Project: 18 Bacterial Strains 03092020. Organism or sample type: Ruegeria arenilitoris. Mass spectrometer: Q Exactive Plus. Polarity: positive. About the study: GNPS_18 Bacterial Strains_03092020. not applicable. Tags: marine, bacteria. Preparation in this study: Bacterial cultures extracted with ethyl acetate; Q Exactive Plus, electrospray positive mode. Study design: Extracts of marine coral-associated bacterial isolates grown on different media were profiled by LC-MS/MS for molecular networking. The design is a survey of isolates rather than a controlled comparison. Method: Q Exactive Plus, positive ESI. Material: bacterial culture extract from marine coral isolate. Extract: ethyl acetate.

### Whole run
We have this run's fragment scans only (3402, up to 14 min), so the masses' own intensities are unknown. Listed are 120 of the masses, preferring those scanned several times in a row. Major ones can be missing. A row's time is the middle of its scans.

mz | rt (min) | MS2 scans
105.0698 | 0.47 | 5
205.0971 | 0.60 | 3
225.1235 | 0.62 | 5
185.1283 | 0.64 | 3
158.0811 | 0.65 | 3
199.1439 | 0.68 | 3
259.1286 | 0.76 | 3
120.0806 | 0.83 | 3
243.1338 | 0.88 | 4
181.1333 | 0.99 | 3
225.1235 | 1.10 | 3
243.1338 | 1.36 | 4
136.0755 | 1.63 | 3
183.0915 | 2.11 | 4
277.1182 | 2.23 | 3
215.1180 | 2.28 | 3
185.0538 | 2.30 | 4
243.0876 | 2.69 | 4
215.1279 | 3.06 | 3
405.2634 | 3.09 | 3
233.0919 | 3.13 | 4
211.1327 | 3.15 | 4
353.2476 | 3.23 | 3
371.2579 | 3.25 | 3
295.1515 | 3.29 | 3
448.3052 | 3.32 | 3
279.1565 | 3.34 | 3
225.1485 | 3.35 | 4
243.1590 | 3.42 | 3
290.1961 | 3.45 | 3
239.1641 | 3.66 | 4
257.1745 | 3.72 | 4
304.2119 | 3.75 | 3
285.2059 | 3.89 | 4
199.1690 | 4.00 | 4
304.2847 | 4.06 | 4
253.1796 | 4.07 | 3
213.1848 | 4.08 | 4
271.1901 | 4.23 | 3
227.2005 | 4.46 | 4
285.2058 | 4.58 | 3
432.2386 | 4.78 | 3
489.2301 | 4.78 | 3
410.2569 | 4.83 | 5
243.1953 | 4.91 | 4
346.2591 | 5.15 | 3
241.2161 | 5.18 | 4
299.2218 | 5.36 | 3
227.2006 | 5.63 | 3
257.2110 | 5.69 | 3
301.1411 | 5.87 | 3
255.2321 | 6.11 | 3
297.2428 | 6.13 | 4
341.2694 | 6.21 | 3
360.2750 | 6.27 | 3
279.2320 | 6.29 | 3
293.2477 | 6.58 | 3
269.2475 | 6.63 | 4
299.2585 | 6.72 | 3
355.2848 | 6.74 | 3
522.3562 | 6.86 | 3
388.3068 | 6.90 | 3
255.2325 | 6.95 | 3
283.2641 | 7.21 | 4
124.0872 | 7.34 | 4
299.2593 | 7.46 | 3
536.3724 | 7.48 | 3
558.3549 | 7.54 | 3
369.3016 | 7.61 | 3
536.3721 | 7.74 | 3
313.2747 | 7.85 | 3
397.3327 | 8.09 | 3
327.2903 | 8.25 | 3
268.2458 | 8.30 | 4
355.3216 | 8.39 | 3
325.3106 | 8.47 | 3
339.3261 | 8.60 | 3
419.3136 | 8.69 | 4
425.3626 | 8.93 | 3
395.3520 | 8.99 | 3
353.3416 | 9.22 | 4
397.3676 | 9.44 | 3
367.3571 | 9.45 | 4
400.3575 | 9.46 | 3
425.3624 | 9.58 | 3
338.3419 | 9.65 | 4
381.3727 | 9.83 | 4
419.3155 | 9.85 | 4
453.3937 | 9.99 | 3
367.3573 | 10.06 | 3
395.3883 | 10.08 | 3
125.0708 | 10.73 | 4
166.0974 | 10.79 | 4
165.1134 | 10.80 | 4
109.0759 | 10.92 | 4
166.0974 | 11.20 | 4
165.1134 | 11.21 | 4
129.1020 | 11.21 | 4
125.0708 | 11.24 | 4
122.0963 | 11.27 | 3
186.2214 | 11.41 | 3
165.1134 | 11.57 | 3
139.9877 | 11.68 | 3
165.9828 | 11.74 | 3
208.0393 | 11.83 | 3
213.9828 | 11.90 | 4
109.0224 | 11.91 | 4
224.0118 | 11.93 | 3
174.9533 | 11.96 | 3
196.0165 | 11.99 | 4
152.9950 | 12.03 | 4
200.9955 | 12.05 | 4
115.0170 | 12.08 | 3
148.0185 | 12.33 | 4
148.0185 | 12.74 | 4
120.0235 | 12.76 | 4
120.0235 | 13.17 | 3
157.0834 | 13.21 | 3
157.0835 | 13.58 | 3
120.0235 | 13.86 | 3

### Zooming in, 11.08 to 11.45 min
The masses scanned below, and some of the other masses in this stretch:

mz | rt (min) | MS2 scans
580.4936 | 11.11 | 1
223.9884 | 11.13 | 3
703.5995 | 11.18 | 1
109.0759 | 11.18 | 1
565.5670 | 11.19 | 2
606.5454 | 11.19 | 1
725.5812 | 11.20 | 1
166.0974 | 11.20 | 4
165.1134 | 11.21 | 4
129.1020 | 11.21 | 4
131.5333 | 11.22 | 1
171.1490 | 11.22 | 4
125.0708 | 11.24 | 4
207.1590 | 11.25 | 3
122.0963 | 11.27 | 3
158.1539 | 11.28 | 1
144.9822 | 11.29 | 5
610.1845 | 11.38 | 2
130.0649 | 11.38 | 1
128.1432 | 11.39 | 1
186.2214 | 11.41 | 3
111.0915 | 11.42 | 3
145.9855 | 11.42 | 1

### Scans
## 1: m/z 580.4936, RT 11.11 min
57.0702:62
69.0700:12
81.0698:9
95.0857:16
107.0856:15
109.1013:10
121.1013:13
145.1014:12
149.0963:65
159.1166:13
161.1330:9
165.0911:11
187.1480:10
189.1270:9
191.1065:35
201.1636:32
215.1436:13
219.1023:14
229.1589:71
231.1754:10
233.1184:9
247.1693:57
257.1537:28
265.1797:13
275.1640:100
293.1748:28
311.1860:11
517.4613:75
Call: The ion is C35H66NO5+. Estimated probability 0.98.
Peak assignments:
- 57.0702 = C4H9+
- 69.0700 = C5H9+
- 81.0698 = C6H9+
- 95.0857 = C7H11+
- 107.0856 = C8H11+
- 109.1013 = C8H13+
- 121.1013 = C9H13+
- 145.1014 = C11H13+
- 149.0963 = C10H13O+
- 159.1166 = C12H15+
- 161.1330 = C12H17+
- 165.0911 = C10H13O2+
- 187.1480 = C14H19+
- 189.1270 = C13H17O+
- 191.1065 = C12H15O2+
- 201.1636 = C15H21+
- 215.1436 = C15H19O+
- 219.1023 = C13H15O3+
- 229.1589 = C16H21O+
- 231.1754 = C16H23O+
- 233.1184 = C14H17O3+
- 247.1693 = C16H23O2+
- 257.1537 = C17H21O2+
- 265.1797 = C16H25O3+
- 275.1640 = C17H23O3+
- 293.1748 = C17H25O4+
- 311.1860 = C17H27O5+
- 517.4613 = C34H61O3+ (CH5NO2 lost)

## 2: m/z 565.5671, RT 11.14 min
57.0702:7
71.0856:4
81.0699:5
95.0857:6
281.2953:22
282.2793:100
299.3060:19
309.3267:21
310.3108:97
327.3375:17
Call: Likely N-[2-(hexadecanoylamino)ethyl]octadecanamide, CCCCCCCCCCCCCCCCCC(=O)NCCNC(=O)CCCCCCCCCCCCCCC or a close isomer (C36H72N2O2, [M+H]+). Estimated probability 0.72.
Peak assignments:
- 57.0702 = C4H9+
- 71.0856 = C5H11+
- 81.0699 = C6H9+
- 95.0857 = C7H11+
- 281.2953 = C18H37N2+
- 282.2793 = C18H36NO+
- 299.3060 = C18H39N2O+
- 309.3267 = C20H41N2+
- 310.3108 = C20H40NO+
- 327.3375 = C20H43N2O+

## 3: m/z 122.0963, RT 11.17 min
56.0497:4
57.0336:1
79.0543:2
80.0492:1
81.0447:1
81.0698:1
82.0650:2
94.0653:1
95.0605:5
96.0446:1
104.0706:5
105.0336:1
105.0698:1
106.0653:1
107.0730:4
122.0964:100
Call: Likely formula C8H11N ([M+H]+, ion C8H12N+). Estimated probability 0.94.
Chance of each structure for C8H11N [M+H]+:
- 2,4,6-Trimethylpyridine, Cc1cc(C)nc(C)c1 (0.19)
- 5-Ethyl-2-methylpyridine, CCc1ccc(C)nc1 (0.04)
- not listed (0.77)
Peak assignments:
- 56.0497 = C3H6N+ (C5H6 lost)
- 79.0543 = C6H7+ (C2H5N lost)
- 80.0492 = C5H6N+ (C3H6 lost)
- 81.0698 = C6H9+ (C2H3N lost)
- 82.0650 = C5H8N+ (C3H4 lost)
- 94.0653 = C6H8N+ (C2H4 lost)
- 105.0698 = C8H9+ (NH3 lost)
- 106.0653 = C7H8N+ (CH4 lost)
- 107.0730 = C7H9N+•
- 122.0964 = C8H12N+ (precursor)

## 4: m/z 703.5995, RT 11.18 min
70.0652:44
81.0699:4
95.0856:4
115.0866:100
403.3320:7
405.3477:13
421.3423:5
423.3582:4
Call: Likely formula C43H78N2O5 ([M+H]+, ion C43H79N2O5+). Estimated probability 0.74. Class: Carboxylic acids and derivatives.
Chance of each structure for C43H78N2O5 [M+H]+:
- CCCCCC=CCC=CCC=CCCCCCCCCC(=O)OC(CCCCCCCC)CCCCCCC(=O)NC(CCCN)C(=O)O (0.19)
- CCCCCCCC=CCC=CCC=CCCCCCCCCCCC(=O)OC(CCCCC)CCCCCC(=O)NC(CCCN)C(=O)O (0.19)
- CCCCCCCC=CCC=CCC=CCCCCCCCCC(=O)OC(CCCCCC)CCCCCCC(=O)NC(CCCN)C(=O)O (0.07)
- CCC=CCC=CCC=CCCCCCCCCCC(=O)OC(CCCCCCCCC)CCCCCCCC(=O)NC(CCCN)C(=O)O (0.06)
- CCCCCC=CCC=CCCCC(CCCCCCCC(=O)NC(CCCN)C(=O)O)OC(=O)CCCCCCCC=CCCCCCC (0.05)
- not listed (0.44)
Peak assignments:
- 70.0652 = C4H8N+
- 81.0699 = C6H9+
- 95.0856 = C7H11+
- 115.0866 = C5H11N2O+
- 403.3320 = C25H43N2O2+
- 405.3477 = C25H45N2O2+
- 421.3423 = C25H45N2O3+
- 423.3582 = C25H47N2O3+

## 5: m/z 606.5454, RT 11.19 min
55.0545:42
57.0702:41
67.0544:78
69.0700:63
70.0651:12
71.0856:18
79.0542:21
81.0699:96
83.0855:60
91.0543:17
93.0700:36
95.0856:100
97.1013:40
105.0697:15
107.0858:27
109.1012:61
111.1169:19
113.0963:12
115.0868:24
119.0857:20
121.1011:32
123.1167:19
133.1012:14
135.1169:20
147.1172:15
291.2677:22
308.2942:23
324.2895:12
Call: Ranked ion formulas (unconfirmed): C38H72NO4+, score 0.89. Assuming C38H72NO4+: assigned ions: 324.2895 C20H38NO2+, 308.2942 C20H38NO+, 291.2677 C20H35O+, 147.1172 C11H15+, 135.1169 C10H15+, 133.1012 C10H13+, 123.1167 C9H15+, 121.1011 C9H13+, 119.0857 C9H11+, 113.0963 C7H13O+, 111.1169 C8H15+, 109.1012 C8H13+, 107.0858 C8H11+, 105.0697 C8H9+, 97.1013 C7H13+, 95.0856 C7H11+, 93.0700 C7H9+, 91.0543 C7H7+, 83.0855 C6H11+, 81.0699 C6H9+, 79.0542 C6H7+, 71.0856 C5H11+, 69.0700 C5H9+, 67.0544 C5H7+, 57.0702 C4H9+, 55.0545 C4H7+.

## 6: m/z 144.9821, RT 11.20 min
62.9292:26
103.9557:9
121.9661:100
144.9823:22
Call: Likely inorganic or metal-containing ion. Estimated probability 0.80.

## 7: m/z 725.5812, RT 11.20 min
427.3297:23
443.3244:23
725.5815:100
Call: Elutes with scan 4, and the two masses fit one molecule, C43H78N2O5, as [M+H]+ there and [M+Na]+ here. So this ion is probably C43H78N2NaO5+.
Peak assignments:
- 427.3297 = C25H44N2NaO2+
- 443.3244 = C25H44N2NaO3+
- 725.5815 = C43H78N2NaO5+ (precursor)

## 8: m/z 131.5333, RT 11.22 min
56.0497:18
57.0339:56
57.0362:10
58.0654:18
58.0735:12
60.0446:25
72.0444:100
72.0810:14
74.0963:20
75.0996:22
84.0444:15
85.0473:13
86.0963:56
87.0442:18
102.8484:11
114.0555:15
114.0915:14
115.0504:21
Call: No confident match or formula.

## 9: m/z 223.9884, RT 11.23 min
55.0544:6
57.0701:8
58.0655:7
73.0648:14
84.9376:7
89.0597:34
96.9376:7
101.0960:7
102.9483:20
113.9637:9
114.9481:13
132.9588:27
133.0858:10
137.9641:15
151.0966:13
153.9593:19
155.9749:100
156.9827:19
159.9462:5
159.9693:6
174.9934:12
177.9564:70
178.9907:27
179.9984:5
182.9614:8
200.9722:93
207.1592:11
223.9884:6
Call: Likely inorganic or metal-containing ion. Estimated probability 0.80.

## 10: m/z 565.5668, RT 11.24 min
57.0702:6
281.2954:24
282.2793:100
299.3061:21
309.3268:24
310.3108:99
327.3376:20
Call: Likely N-[2-(hexadecanoylamino)ethyl]octadecanamide, CCCCCCCCCCCCCCCCCC(=O)NCCNC(=O)CCCCCCCCCCCCCCC or a close isomer (C36H72N2O2, [M+H]+). Estimated probability 0.73. Class: Fatty Acyls.
Peak assignments:
- 57.0702 = C4H9+
- 281.2954 = C18H37N2+
- 282.2793 = C18H36NO+
- 299.3061 = C18H39N2O+
- 309.3268 = C20H41N2+
- 310.3108 = C20H40NO+
- 327.3376 = C20H43N2O+

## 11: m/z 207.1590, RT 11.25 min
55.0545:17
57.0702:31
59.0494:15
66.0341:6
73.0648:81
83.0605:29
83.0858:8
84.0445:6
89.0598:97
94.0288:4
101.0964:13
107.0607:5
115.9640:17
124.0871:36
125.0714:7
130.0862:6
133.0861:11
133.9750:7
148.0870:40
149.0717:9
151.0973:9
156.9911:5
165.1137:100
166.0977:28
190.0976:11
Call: The ion is C10H23O4+. Estimated probability 1.00. Class: Organooxygen compounds.
Peak assignments:
- 55.0545 = C4H7+
- 57.0702 = C4H9+
- 59.0494 = C3H7O+
- 73.0648 = C4H9O+
- 83.0858 = C6H11+
- 89.0598 = C4H9O2+
- 101.0964 = C6H13O+
- 133.0861 = C6H13O3+ (C4H10O lost)
- 151.0973 = C6H15O4+ (C4H8 lost)

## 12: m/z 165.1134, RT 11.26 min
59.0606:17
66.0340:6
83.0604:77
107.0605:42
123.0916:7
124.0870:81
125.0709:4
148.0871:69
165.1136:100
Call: The ion is C8H13N4+. Estimated probability 1.00.
Peak assignments:
- 59.0606 = C2H7N2+
- 66.0340 = C4H4N+ (C4H9N3 lost)
- 83.0604 = C4H7N2+ (C4H6N2 lost)
- 107.0605 = C6H7N2+ (C2H6N2 lost)
- 123.0916 = C7H11N2+ (CH2N2 lost)
- 124.0870 = C6H10N3+ (C2H3N lost)
- 148.0871 = C8H10N3+ (NH3 lost)
- 165.1136 = C8H13N4+ (precursor)

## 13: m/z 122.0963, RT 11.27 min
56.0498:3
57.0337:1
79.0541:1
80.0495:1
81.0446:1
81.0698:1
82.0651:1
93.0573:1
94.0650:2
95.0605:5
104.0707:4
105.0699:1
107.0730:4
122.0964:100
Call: Likely formula C8H11N ([M+H]+, ion C8H12N+). Estimated probability 0.94.
Chance of each structure for C8H11N [M+H]+:
- 2,4,6-Trimethylpyridine, Cc1cc(C)nc(C)c1 (0.19)
- 5-Ethyl-2-methylpyridine, CCc1ccc(C)nc1 (0.04)
- not listed (0.77)
Peak assignments:
- 56.0498 = C3H6N+ (C5H6 lost)
- 79.0541 = C6H7+ (C2H5N lost)
- 80.0495 = C5H6N+ (C3H6 lost)
- 81.0698 = C6H9+ (C2H3N lost)
- 82.0651 = C5H8N+ (C3H4 lost)
- 93.0573 = C6H7N+•
- 94.0650 = C6H8N+ (C2H4 lost)
- 105.0699 = C8H9+ (NH3 lost)
- 107.0730 = C7H9N+•
- 122.0964 = C8H12N+ (precursor)

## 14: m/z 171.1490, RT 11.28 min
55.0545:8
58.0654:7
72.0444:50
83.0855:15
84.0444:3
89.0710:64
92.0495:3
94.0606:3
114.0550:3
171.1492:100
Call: Likely formula C9H18N2O ([M+H]+, ion C9H19N2O+). Estimated probability 0.88.
Chance of each structure for C9H18N2O [M+H]+:
- 3-Cyclohexyl-1,1-dimethylurea, CN(C)C(=O)NC1CCCCC1 (0.27)
- not listed (0.73)
Peak assignments:
- 55.0545 = C4H7+
- 58.0654 = C3H8N+
- 72.0444 = C3H6NO+ (C6H13N lost)
- 83.0855 = C6H11+ (C3H8N2O lost)
- 84.0444 = C4H6NO+ (C5H13N lost)
- 89.0710 = C3H9N2O+ (C6H10 lost)
- 92.0495 = C6H6N+
- 171.1492 = C9H19N2O+ (precursor)

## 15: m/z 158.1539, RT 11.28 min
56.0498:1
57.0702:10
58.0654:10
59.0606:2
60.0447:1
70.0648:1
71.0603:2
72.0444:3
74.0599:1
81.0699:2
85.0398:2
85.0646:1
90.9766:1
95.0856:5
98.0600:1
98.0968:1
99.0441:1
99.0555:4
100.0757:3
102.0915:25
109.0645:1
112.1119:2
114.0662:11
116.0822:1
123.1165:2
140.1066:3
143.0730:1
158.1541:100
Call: Likely formula C9H19NO ([M+H]+, ion C9H20NO+). Estimated probability 0.79.
Peak assignments:
- 56.0498 = C3H6N+
- 57.0702 = C4H9+
- 58.0654 = C3H8N+
- 60.0447 = C2H6NO+ (C7H14 lost)
- 70.0648 = C4H8N+ (C5H12O lost)
- 72.0444 = C3H6NO+ (C6H14 lost)
- 74.0599 = C3H8NO+ (C6H12 lost)
- 81.0699 = C6H9+
- 85.0646 = C5H9O+ (C4H11N lost)
- 95.0856 = C7H11+
- 98.0968 = C6H12N+ (C3H8O lost)
- 100.0757 = C5H10NO+ (C4H10 lost)
- 102.0915 = C5H12NO+ (C4H8 lost)
- 112.1119 = C7H14N+ (C2H6O lost)
- 123.1165 = C9H15+ (H2O + NH3 lost)
- 158.1541 = C9H20NO+ (precursor)

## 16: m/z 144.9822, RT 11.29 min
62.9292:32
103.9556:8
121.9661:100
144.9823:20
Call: Likely inorganic or metal-containing ion. Estimated probability 0.80.

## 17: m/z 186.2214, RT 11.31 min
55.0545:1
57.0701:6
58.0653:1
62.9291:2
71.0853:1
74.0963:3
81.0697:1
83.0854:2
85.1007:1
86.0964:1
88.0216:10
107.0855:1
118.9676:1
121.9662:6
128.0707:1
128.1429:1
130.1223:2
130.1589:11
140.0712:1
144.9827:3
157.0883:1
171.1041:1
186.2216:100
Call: The ion is C12H28N+.

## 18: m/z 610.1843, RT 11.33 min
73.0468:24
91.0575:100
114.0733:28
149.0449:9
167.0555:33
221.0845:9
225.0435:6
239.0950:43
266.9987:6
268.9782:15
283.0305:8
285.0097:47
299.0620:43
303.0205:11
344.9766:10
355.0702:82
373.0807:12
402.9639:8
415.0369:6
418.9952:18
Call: Likely siloxane background ion. Estimated probability 0.95.

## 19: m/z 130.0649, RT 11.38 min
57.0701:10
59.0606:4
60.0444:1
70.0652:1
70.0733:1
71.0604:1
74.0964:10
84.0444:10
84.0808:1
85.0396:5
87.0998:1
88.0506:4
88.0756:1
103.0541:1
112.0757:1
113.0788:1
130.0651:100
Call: Ion formula probably C9H8N+. This spectrum alone may not be enough to confirm it.

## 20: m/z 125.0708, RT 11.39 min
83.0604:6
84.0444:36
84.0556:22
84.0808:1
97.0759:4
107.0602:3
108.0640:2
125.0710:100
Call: The ion is C6H9N2O+. Estimated probability 1.00. Class: Diazines.
Peak assignments:
- 83.0604 = C4H7N2+ (C2H2O lost)
- 84.0444 = C4H6NO+ (C2H3N lost)
- 97.0759 = C5H9N2+ (CO lost)
- 107.0602 = C6H7N2+ (H2O lost)
- 125.0710 = C6H9N2O+ (precursor)

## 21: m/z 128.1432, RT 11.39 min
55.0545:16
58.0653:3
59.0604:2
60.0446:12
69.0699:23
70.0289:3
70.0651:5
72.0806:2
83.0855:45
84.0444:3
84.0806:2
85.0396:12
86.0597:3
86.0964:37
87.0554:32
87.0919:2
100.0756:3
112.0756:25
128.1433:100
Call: Likely formula C8H17N ([M+H]+, ion C8H18N+). Estimated probability 0.88.
Peak assignments:
- 55.0545 = C4H7+ (C4H11N lost)
- 58.0653 = C3H8N+ (C5H10 lost)
- 69.0699 = C5H9+ (C3H9N lost)
- 70.0651 = C4H8N+ (C4H10 lost)
- 72.0806 = C4H10N+ (C4H8 lost)
- 83.0855 = C6H11+ (C2H7N lost)
- 84.0806 = C5H10N+ (C3H8 lost)
- 86.0964 = C5H12N+ (C3H6 lost)
- 128.1433 = C8H18N+ (precursor)

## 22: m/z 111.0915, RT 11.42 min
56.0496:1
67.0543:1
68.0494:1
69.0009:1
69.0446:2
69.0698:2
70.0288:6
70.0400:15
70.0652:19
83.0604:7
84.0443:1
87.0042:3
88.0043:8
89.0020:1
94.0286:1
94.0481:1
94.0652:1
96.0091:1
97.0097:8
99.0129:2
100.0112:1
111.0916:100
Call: Ion formula probably C6H11N2+.

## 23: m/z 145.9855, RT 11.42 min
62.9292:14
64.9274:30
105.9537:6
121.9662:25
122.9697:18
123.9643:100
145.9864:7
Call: Likely inorganic or metal-containing ion. Estimated probability 0.80.

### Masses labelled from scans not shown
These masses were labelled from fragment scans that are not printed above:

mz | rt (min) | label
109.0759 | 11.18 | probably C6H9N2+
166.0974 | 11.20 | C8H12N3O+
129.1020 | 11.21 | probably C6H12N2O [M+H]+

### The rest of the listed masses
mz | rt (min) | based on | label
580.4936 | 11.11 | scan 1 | C35H66NO5+
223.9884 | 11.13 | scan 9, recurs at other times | probably an inorganic or metal-containing ion (perhaps background, or a peak's tail)
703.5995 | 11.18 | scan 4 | probably C43H78N2O5 [M+H]+
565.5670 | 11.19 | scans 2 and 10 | likely N-[2-(hexadecanoylamino)ethyl]octadecanamide or an isomer, C36H72N2O2 [M+H]+, usually a lab contaminant
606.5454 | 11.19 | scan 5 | unknown
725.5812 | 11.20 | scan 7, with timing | probably [M+Na]+ of the molecule that gives 703.5995 (C43H78N2O5)
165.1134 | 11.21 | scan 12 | C8H13N4+
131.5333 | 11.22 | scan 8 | unknown
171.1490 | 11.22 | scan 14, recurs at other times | probably C9H18N2O [M+H]+ (perhaps background, or a peak's tail)
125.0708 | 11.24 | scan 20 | C6H9N2O+
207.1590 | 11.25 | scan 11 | C10H23O4+
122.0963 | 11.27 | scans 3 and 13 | probably C8H11N [M+H]+
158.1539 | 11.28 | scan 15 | probably C9H19NO [M+H]+
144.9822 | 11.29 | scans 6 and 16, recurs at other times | probably an inorganic or metal-containing ion (perhaps background, or a peak's tail)
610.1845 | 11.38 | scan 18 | probably a siloxane background ion
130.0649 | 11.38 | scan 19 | tentatively C9H8N+
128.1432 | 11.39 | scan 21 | probably C8H17N [M+H]+
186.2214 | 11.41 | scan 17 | probably C12H28N+
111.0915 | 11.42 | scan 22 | tentatively C6H11N2+
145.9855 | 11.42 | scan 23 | probably an inorganic or metal-containing ion

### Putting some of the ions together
- At 11.18 min, 2 masses probably come from one molecule, C43H78N2O5: 703.5995 [M+H]+ and 725.5812 [M+Na]+.